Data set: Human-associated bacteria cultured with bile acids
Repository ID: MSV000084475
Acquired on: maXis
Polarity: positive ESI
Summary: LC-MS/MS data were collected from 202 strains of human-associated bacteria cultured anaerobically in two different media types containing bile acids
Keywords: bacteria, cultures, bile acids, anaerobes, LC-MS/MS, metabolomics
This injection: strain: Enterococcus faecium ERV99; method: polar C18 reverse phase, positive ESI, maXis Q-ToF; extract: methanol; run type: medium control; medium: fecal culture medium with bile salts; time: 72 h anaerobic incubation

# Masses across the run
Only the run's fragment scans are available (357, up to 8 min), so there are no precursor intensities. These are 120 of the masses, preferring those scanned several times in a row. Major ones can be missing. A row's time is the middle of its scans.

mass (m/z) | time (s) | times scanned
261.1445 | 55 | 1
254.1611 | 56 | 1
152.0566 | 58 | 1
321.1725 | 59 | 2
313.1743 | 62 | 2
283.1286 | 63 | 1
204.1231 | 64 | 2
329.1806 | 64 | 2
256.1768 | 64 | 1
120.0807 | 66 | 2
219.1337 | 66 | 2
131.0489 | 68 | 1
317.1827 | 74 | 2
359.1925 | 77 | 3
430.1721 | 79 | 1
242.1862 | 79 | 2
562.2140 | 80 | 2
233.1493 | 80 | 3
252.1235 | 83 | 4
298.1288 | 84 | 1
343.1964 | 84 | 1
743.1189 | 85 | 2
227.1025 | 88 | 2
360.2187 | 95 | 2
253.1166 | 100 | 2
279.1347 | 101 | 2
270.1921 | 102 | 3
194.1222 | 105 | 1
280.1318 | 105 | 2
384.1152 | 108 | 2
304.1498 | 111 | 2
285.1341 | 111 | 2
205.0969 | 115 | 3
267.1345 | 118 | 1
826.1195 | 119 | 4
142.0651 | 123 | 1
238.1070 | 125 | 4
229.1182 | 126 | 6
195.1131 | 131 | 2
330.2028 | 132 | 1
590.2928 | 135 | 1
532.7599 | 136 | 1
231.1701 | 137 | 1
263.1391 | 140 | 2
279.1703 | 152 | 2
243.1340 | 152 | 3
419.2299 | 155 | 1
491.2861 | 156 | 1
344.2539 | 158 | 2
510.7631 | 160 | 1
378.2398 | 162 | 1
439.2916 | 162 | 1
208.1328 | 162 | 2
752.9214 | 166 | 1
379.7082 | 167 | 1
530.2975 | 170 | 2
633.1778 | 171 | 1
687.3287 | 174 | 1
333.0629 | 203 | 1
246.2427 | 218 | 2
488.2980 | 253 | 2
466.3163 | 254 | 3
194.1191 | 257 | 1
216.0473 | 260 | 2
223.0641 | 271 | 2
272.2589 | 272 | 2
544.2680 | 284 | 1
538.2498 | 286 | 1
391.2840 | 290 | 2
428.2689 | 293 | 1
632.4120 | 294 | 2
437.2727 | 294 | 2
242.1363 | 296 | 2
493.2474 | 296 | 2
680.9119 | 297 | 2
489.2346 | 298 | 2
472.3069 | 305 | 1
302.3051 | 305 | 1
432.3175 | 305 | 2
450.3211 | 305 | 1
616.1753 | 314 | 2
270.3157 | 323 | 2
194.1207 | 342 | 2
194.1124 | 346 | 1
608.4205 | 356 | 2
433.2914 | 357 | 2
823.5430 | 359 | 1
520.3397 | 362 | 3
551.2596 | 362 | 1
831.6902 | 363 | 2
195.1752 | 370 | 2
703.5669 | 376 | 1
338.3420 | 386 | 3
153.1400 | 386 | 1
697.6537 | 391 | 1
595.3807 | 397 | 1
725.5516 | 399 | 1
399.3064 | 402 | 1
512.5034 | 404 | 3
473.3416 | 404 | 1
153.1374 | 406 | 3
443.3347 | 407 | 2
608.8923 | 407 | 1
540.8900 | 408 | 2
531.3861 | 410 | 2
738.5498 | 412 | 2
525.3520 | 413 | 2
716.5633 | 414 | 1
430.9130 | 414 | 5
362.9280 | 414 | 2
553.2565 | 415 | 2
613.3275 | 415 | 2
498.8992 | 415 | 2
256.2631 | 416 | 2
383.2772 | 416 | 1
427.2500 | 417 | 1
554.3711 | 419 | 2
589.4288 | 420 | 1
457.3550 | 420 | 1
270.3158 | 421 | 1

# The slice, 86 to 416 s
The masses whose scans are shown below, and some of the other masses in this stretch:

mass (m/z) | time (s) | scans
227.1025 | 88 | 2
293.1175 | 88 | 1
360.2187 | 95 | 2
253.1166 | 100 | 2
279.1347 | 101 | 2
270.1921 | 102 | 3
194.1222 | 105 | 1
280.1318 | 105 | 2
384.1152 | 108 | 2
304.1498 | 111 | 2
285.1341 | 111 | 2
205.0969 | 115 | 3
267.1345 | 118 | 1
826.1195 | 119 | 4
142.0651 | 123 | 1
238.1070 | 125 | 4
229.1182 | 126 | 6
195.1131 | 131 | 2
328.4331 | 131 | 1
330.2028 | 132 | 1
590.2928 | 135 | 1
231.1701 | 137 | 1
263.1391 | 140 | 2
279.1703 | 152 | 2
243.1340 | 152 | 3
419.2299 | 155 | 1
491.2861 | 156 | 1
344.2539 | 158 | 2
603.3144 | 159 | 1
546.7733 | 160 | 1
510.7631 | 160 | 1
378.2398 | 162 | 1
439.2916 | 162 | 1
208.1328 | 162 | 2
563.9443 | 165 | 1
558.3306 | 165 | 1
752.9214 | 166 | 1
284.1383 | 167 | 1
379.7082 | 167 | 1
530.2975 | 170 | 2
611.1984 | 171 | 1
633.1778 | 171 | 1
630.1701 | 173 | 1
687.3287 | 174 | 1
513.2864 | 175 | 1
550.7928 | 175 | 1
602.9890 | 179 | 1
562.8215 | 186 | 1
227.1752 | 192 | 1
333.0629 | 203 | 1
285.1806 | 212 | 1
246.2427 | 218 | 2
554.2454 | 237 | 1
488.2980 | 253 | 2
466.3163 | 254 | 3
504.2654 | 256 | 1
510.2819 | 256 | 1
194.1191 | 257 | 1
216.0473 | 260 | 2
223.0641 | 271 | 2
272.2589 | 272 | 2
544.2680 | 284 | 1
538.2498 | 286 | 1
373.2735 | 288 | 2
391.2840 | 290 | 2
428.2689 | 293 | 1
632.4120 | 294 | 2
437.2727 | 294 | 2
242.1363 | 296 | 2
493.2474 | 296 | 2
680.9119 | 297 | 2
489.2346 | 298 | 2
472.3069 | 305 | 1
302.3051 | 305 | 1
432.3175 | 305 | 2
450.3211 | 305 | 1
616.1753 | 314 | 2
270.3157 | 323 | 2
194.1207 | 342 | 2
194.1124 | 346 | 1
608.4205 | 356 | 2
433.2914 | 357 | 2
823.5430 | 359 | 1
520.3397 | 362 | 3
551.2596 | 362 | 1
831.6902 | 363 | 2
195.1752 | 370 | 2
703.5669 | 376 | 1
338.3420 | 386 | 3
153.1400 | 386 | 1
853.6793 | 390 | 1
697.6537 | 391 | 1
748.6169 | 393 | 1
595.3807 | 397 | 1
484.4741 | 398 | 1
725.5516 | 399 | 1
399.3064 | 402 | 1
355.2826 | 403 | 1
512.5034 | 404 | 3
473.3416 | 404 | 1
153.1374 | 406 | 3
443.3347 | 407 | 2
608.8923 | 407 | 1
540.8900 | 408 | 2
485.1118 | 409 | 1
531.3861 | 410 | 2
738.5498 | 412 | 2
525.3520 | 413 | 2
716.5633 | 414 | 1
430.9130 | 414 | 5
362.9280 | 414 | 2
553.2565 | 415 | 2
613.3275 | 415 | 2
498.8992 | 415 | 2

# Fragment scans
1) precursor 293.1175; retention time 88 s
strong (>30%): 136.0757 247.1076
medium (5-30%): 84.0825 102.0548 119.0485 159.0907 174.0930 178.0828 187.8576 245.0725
By mass alone: 102.0548 C4H8NO2+.

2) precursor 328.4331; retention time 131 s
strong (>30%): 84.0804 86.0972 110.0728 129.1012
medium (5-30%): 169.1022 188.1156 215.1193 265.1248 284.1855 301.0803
By mass alone: 86.0972 C5H12N+, 84.0804 C5H10N+.

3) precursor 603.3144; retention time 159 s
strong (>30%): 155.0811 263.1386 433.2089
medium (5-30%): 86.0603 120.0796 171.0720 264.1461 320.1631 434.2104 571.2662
Ion formula probably C29H43N6O8+. Estimated probability 0.77.
Fragment ions: 86.0603 C4H8NO+; 155.0811 C7H11N2O2+; 263.1386 C14H19N2O3+; 264.1461 C12H18N5O2+; 433.2089 C21H29N4O6+ (C8H14N2O2 lost); 571.2662 C28H37N5O8+•

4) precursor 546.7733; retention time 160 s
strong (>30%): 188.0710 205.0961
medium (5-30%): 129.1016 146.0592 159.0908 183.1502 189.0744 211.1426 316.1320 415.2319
By mass alone: 159.0908 C10H11N2+.

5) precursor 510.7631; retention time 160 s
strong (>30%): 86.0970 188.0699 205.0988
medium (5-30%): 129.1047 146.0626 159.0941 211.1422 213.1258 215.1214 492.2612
By mass alone: 86.0970 C5H12N+.

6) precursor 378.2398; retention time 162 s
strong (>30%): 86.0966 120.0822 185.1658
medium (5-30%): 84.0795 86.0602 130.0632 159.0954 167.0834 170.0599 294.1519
Likely formula C20H31N3O4 ([M+H]+, ion C20H32N3O4+). This scan alone may not settle the call. Estimated probability 0.76.
Ranked candidates for C20H31N3O4 [M+H]+: Leu-Phe-Val, CC(C)CC(N)C(=O)NC(Cc1ccccc1)C(=O)NC(C(=O)O)C(C)C 14%; Leu-Val-Phe, CC(C)CC(N)C(=O)NC(C(=O)NC(Cc1ccccc1)C(=O)O)C(C)C 9%; Ile-Phe-Val, CCC(C)C(N)C(=O)NC(Cc1ccccc1)C(=O)NC(C(=O)O)C(C)C 7%; Phe-Leu-Val, CC(C)CC(NC(=O)C(N)Cc1ccccc1)C(=O)NC(C(=O)O)C(C)C 3%; CCCC(NC(=O)C(Cc1ccccc1)NC(=O)C(N)CC(C)C)C(=O)O (in silico) 3%; not listed 64%
Fragment ions: 86.0602 C4H8NO+; 86.0966 C5H12N+; 170.0599 C11H8NO+; 185.1658 C10H21N2O+ (C10H11NO3 lost)

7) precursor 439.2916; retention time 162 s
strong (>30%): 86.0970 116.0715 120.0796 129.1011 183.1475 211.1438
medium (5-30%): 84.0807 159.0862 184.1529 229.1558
Ion formula probably C22H39N4O5+. Estimated probability 0.79.
Ranked candidates for C22H38N4O5 [M+H]+: CC(C)CC(N)C(=O)N1CCCC1C(=O)N1CCCC1C(=O)NC(CC(C)C)C(=O)O 7%; CC(C)CC(N)C(=O)N1CCCC1C(=O)NC(CC(C)C)C(=O)N1CCCC1C(=O)O (in silico) 4%; CCC(C)C(NC(=O)C1CCCN1C(=O)C(N)CC(C)C)C(=O)N1CCCC1C(=O)O (in silico) 3%; not listed 86%
Fragment ions: 84.0807 C5H10N+; 86.0970 C5H12N+; 116.0715 C5H10NO2+; 211.1438 C11H19N2O2+; 229.1558 C11H21N2O3+

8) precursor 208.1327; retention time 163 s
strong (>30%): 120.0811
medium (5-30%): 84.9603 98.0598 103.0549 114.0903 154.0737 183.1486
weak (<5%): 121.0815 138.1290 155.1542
The ion is C12H18NO2+. This scan alone may not settle the call. Estimated probability 0.98.
Fragment ions: 98.0598 C5H8NO+ (C7H10O lost); 103.0549 C8H7+ (C4H11NO2 lost); 120.0811 C8H10N+ (C4H8O2 lost)

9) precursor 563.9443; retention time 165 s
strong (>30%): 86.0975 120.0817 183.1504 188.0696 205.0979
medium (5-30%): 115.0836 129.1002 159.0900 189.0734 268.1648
By mass alone: 120.0817 C8H10N+.

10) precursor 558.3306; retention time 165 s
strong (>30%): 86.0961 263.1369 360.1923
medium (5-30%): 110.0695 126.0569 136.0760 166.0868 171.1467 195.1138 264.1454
Likely formula C29H43N5O6 ([M+H]+, ion C29H44N5O6+). This scan alone may not settle the call. Estimated probability 0.87.
Ranked candidates for C29H43N5O6 [M+H]+: CC(C)C(N)C(=O)NC(C(=O)N1CCCC1C(=O)N1CCCC1C(=O)NC(Cc1ccccc1)C(=O)O)C(C)C 36%; not listed 64%
Fragment ions: 86.0961 C5H12N+; 136.0760 C8H10NO+; 166.0868 C9H12NO2+; 195.1138 C10H15N2O2+; 360.1923 C19H26N3O4+ (C10H18N2O2 lost)

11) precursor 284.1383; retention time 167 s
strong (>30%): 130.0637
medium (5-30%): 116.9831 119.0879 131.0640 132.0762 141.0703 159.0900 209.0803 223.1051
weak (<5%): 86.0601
Ion formula probably C16H18N3O2+.

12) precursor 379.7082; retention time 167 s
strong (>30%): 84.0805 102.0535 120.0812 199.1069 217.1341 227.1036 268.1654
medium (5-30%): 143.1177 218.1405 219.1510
By mass alone: 120.0812 C8H10N+, 84.0805 C5H10N+.

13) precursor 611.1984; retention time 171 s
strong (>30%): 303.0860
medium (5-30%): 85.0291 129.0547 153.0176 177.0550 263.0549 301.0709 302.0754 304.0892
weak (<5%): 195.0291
[M+H]+ of C28H34O15. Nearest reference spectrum Hesperidin, COc1ccc(C2CC(=O)c3c(O)cc(OC4OC(COC5OC(C)C(O)C(O)C5O)C(O)C(O)C4O)cc3O2)cc1O; the fit is partial, so an isomer is as likely. Alternative with the same formula: Neohesperidin (COc1ccc(C2CC(=O)c3c(O)cc(OC4OC(CO)C(O)C(O)C4OC4OC(C)C(O)C(O)C4O)cc3O2)cc1O).
Fragment ions: 85.0291 C4H5O2+; 129.0547 C6H9O3+; 153.0176 C7H5O4+; 177.0550 C10H9O3+; 195.0291 C9H7O5+; 263.0549 C13H11O6+; 301.0709 C16H13O6+; 303.0860 C16H15O6+

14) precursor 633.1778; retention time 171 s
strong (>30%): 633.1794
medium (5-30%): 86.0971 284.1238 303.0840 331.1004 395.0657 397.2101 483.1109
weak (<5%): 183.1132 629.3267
Comes out with scan 13, and the two masses fit one molecule, C28H34O15, as [M+H]+ there and [M+Na]+ here. Going by this scan only: By mass alone: 86.0971 C5H12N+. Ranked ion formulas (unconfirmed): C25H33N2O17+, score 0.10.

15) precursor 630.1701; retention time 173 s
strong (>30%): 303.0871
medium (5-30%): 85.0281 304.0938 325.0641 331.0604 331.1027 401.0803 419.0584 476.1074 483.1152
By mass alone: 85.0281 C4H5O2+.

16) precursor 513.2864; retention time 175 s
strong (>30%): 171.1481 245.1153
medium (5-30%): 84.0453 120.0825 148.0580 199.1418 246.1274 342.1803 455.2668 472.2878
By mass alone: 84.0453 C4H6NO+.

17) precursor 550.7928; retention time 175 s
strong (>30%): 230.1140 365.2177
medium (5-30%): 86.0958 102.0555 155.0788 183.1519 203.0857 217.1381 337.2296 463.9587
By mass alone: 102.0555 C4H8NO2+, 86.0958 C5H12N+.

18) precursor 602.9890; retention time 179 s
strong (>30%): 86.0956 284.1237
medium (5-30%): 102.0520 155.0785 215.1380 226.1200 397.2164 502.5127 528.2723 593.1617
By mass alone: 86.0956 C5H12N+.

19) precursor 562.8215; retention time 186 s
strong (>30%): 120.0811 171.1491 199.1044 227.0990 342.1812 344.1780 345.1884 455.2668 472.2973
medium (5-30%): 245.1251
By mass alone: 120.0811 C8H10N+.

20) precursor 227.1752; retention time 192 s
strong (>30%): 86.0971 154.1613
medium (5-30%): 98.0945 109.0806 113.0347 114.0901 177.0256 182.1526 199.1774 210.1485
The ion is C12H23N2O2+.

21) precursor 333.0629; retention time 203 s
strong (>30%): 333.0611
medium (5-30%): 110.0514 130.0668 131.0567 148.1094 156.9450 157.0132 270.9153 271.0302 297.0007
The ion is C12H14N4NaO4S+. Another ion of the same compound would help confirm this.

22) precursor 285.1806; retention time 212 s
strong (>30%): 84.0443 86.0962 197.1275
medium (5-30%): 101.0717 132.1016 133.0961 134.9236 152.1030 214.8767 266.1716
Ion formula probably C14H25N2O4+. Estimated probability 0.57.
Fragment ions: 84.0443 C4H6NO+; 86.0962 C5H12N+ (C9H13NO4 lost); 101.0717 C4H9N2O+ (C10H16O3 lost); 132.1016 C6H14NO2+ (C8H11NO2 lost); 197.1275 C10H17N2O2+ (C4H8O2 lost)

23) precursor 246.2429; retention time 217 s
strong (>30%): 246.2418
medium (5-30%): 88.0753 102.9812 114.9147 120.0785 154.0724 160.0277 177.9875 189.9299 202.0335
Ion formula probably C14H32NO2+. Some main peaks are unassigned, so the spectrum may be mixed.

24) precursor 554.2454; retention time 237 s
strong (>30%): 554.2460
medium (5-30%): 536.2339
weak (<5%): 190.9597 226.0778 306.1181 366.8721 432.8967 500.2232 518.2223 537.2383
Losses from the precursor: H2O to 536.2339, 2 H2O to 518.2223.

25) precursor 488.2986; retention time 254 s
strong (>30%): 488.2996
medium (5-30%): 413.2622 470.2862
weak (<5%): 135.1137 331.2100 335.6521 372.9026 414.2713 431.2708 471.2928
Tentatively glycocholic acid, CC(CCC(=O)NCC(=O)O)C1CCC2C3C(O)CC4CC(O)CCC4(C)C3CC(O)C12C or a related isomer (C26H43NO6, [M+Na]+).

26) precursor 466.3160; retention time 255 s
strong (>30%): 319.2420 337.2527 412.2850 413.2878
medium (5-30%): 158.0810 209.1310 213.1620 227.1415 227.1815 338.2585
Comes out with scan 25, and the two masses fit one molecule, C26H43NO6, as [M+Na]+ there and [M+H]+ here. [M+H]+, C26H43NO6, CC(CCC(O)=NCC(=O)O)C1CCC2C3C(O)CC4CC(O)CCC4(C)C3CC(O)C12C, glycocholic acid [level 2]. Belongs to Lipids and lipid-like molecules > Steroids and steroid derivatives.
Fragment ions: 158.0810 C7H12NO3+ (*C(C)CCC(O)=NCC(=O)O); 319.2420 C24H31+; 337.2527 C24H33O+; 412.2850 C26H38NO3+ (3 H2O lost)

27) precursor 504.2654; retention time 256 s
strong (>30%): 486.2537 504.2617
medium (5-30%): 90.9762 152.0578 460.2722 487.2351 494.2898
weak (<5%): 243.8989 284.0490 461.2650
Losses from the precursor: H2O to 486.2537.

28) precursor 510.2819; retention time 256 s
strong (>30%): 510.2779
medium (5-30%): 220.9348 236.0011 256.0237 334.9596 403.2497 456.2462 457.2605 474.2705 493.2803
Elutes with scan 26, and the two masses fit one molecule, C26H43NO6, as [M+H]+ there and [M+2Na-H]+ here. From this scan alone: Ranked ion formulas (unconfirmed): C23H45NO9P+, score 0.17.

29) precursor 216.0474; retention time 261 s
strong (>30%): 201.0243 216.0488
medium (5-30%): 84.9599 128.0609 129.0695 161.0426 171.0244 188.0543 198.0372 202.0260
Likely formula C12H9NOS ([M+H]+, ion C12H10NOS+). This scan alone may not settle the call. Estimated probability 0.77.
Fragment ions: 129.0695 C10H9+ (C2HNOS lost); 161.0426 C10H9S+ (C2HNO lost); 198.0372 C12H8NS+ (H2O lost); 201.0243 C11H7NOS+•; 216.0488 C12H10NOS+ precursor

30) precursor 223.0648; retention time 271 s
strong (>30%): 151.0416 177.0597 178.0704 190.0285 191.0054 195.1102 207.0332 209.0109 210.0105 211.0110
Ion formula probably C9H19S3+. This scan alone may not settle the call. Some main peaks are unassigned, so the spectrum may be mixed.

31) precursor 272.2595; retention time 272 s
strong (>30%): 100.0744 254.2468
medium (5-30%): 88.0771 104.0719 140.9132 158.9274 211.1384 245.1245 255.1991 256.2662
The ion is C16H34NO2+.

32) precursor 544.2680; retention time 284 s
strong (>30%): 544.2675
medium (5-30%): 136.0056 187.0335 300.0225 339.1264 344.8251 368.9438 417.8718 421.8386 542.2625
Ion formula probably C31H39NNaO6+. This scan alone may not settle the call.

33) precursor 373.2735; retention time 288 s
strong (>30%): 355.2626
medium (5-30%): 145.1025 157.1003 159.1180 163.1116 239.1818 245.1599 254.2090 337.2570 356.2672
The ion is C24H37O3+.

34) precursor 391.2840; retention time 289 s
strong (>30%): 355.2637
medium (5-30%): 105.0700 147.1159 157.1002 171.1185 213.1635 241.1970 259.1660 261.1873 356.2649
The ion is C24H39O4+. Estimated probability 0.97. Class: Steroids and steroid derivatives. This scan alone may not settle the call.
Fragment ions: 105.0700 C8H9+; 147.1159 C11H15+; 157.1002 C12H13+; 213.1635 C16H21+ (C8H18O4 lost); 355.2637 C24H35O2+ (2 H2O lost)

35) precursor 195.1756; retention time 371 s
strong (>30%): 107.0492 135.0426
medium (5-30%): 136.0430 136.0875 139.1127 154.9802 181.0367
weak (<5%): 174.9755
The ion is C13H23O+. This scan alone may not settle the call. Some main peaks are unassigned, so the spectrum may be mixed.

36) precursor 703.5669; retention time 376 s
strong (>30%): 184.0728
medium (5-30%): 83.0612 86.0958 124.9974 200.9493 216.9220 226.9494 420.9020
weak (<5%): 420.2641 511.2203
By mass alone: 86.0958 C5H12N+, 83.0612 C4H7N2+.

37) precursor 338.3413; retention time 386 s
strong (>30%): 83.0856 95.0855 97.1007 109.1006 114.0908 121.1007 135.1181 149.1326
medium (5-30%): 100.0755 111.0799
Likely formula C22H43NO ([M+H]+, ion C22H44NO+). Estimated probability 0.94.
Fragment ions: 83.0856 C6H11+; 95.0855 C7H11+; 97.1007 C7H13+; 100.0755 C5H10NO+; 109.1006 C8H13+; 111.0799 C7H11O+; 114.0908 C6H12NO+; 121.1007 C9H13+; 149.1326 C11H17+

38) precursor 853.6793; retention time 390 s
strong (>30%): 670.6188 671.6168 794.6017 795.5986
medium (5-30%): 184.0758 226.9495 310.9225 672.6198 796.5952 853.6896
Likely the lipid SM 42:1;O3 (C47H95N2O7P, [M+Na]+). Estimated probability 0.74.
Fragment ions: 184.0758 C12H10NO+; 794.6017 C44H86NNaO7P+ (C3H9N lost); 795.5986 C43H85N2NaO7P+ (C4H10 lost)

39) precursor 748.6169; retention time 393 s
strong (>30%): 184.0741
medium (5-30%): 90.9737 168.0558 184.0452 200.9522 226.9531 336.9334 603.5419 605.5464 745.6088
A weak lead: PC O-34:0, C42H86NO7P, [M+H]+. This scan alone may not settle the call. Estimated probability 0.69.
Fragment ions: 184.0741 C5H15NO4P+

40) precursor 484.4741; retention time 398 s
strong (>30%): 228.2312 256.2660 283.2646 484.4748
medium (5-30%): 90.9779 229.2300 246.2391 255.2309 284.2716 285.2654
The ion is C30H62NO3+. This scan alone may not settle the call.

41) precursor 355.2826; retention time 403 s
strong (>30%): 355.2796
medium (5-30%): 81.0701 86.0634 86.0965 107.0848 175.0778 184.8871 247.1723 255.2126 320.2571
By mass alone: 107.0848 C8H11+, 86.0965 C5H12N+, 81.0701 C6H9+.

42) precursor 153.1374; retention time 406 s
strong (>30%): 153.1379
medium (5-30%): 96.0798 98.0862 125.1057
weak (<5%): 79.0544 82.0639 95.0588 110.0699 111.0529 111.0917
Losses from the precursor: C2H4 to 125.1057. By mass alone: 111.0917 C6H11N2+, 96.0798 C6H10N+, 79.0544 C6H7+.

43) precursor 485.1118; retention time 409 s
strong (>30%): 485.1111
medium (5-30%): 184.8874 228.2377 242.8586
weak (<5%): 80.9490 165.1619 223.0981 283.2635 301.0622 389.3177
Ion formula probably C23H21F3N2NaO3S+. Another ion of the same compound would help confirm this.

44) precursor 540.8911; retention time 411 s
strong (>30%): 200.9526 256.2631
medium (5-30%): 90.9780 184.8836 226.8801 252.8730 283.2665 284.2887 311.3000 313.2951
Likely inorganic or metal-containing ion. This scan alone may not settle the call. Estimated probability 0.50.

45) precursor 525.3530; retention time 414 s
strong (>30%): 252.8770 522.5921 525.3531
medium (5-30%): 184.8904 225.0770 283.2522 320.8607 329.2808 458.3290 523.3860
No confident match or formula.

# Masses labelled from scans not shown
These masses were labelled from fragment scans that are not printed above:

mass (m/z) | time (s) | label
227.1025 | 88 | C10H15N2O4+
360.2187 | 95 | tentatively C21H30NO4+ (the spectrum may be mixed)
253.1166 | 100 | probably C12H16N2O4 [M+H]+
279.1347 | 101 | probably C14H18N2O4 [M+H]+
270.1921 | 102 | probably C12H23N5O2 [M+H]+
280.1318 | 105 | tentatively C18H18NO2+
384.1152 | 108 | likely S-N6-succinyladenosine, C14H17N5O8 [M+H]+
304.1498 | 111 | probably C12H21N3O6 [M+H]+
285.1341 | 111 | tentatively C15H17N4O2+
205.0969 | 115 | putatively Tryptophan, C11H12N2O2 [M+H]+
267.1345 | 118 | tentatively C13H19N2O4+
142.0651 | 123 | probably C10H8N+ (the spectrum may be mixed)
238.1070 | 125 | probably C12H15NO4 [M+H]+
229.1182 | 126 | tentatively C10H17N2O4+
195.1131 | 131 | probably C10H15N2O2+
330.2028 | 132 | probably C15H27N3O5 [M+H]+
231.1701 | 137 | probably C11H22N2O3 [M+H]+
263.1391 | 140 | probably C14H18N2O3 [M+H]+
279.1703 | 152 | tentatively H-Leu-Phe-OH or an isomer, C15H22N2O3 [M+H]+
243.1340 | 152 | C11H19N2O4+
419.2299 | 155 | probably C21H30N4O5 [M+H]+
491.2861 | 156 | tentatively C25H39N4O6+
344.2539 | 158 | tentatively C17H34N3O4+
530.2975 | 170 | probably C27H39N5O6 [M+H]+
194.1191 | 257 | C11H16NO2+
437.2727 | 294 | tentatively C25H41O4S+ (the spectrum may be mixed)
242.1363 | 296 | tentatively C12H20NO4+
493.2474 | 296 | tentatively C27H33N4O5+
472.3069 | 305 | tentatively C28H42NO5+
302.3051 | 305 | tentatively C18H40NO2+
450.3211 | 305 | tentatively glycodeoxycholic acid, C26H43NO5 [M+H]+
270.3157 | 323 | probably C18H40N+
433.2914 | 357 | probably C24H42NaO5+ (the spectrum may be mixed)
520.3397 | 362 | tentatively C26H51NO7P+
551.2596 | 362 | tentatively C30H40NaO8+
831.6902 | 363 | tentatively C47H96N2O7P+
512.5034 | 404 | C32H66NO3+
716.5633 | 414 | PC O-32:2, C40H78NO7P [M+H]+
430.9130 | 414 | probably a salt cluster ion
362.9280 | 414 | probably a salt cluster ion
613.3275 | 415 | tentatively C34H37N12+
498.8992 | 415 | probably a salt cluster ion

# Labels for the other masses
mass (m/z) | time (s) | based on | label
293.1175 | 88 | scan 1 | unlabelled
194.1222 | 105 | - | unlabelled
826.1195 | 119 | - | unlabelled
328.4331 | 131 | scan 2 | unlabelled
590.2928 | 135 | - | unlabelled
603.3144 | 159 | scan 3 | tentatively C29H43N6O8+
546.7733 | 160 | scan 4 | unlabelled
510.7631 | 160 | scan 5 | unlabelled
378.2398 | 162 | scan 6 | probably C20H31N3O4 [M+H]+
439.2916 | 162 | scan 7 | tentatively C22H39N4O5+
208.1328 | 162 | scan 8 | probably C12H18NO2+
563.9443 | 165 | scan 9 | unlabelled
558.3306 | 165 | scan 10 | probably C29H43N5O6 [M+H]+
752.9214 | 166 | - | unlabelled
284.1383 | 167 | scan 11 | tentatively C16H18N3O2+
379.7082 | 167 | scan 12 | unlabelled
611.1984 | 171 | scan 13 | tentatively Hesperidin or an isomer, C28H34O15 [M+H]+
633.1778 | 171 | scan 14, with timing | probably [M+Na]+ of the molecule that gives 611.1984 (tentatively Hesperidin or an isomer)
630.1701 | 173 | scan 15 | unlabelled
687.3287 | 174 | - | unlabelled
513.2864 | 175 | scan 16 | unlabelled
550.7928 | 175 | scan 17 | unlabelled
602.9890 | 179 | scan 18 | unlabelled
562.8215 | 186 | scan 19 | unlabelled
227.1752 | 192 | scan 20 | probably C12H23N2O2+
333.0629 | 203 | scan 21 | probably C12H14N4NaO4S+
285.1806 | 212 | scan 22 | tentatively C14H25N2O4+
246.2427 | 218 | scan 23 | tentatively C14H32NO2+ (the spectrum may be mixed)
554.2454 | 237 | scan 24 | unlabelled
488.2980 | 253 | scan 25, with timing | probably [M+Na]+ of the molecule that gives 466.3163 (putatively glycocholic acid)
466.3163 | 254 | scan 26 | putatively glycocholic acid, C26H43NO6 [M+H]+
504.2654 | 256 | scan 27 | unlabelled
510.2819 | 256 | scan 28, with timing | probably [M+2Na-H]+ of the molecule that gives 466.3163 (putatively glycocholic acid)
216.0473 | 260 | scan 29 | probably C12H9NOS [M+H]+
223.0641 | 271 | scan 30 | tentatively C9H19S3+ (the spectrum may be mixed)
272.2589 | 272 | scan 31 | probably C16H34NO2+
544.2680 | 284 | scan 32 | tentatively C31H39NNaO6+
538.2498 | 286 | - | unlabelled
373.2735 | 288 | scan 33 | probably C24H37O3+
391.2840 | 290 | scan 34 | probably C24H39O4+
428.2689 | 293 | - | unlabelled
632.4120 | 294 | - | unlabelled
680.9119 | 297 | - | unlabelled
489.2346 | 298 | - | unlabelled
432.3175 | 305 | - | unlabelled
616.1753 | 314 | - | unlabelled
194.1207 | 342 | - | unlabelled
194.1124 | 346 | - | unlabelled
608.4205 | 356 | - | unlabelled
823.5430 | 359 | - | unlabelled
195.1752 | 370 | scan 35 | probably C13H23O+ (the spectrum may be mixed)
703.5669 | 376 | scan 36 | unlabelled
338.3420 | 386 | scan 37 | probably C22H43NO [M+H]+
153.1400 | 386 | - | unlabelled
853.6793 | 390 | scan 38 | likely SM 42:1;O3, C47H95N2O7P [M+Na]+
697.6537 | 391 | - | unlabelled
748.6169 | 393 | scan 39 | tentatively PC O-34:0, C42H86NO7P [M+H]+
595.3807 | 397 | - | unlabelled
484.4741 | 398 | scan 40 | probably C30H62NO3+
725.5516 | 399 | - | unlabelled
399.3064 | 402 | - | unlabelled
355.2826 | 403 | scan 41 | unlabelled
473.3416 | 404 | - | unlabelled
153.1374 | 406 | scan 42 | unlabelled
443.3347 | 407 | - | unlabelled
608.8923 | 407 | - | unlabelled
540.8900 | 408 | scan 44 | probably an inorganic or metal-containing ion
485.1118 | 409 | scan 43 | tentatively C23H21F3N2NaO3S+
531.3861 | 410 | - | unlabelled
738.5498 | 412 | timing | probably [M+Na]+ of the molecule that gives 716.5633 (PC O-32:2)
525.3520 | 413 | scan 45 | unlabelled
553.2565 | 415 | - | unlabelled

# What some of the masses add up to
- At 171 s, 2 masses probably come from one molecule, tentatively Hesperidin or an isomer (C28H34O15): 611.1984 [M+H]+ and 633.1778 [M+Na]+.
- At 254 s, 3 masses probably come from one molecule, putatively glycocholic acid (C26H43NO6): 466.3163 [M+H]+, 488.2980 [M+Na]+ and 510.2819 [M+2Na-H]+.
- At 414 s, 2 masses probably come from one molecule, PC O-32:2 (C40H78NO7P): 716.5633 [M+H]+ and 738.5498 [M+Na]+.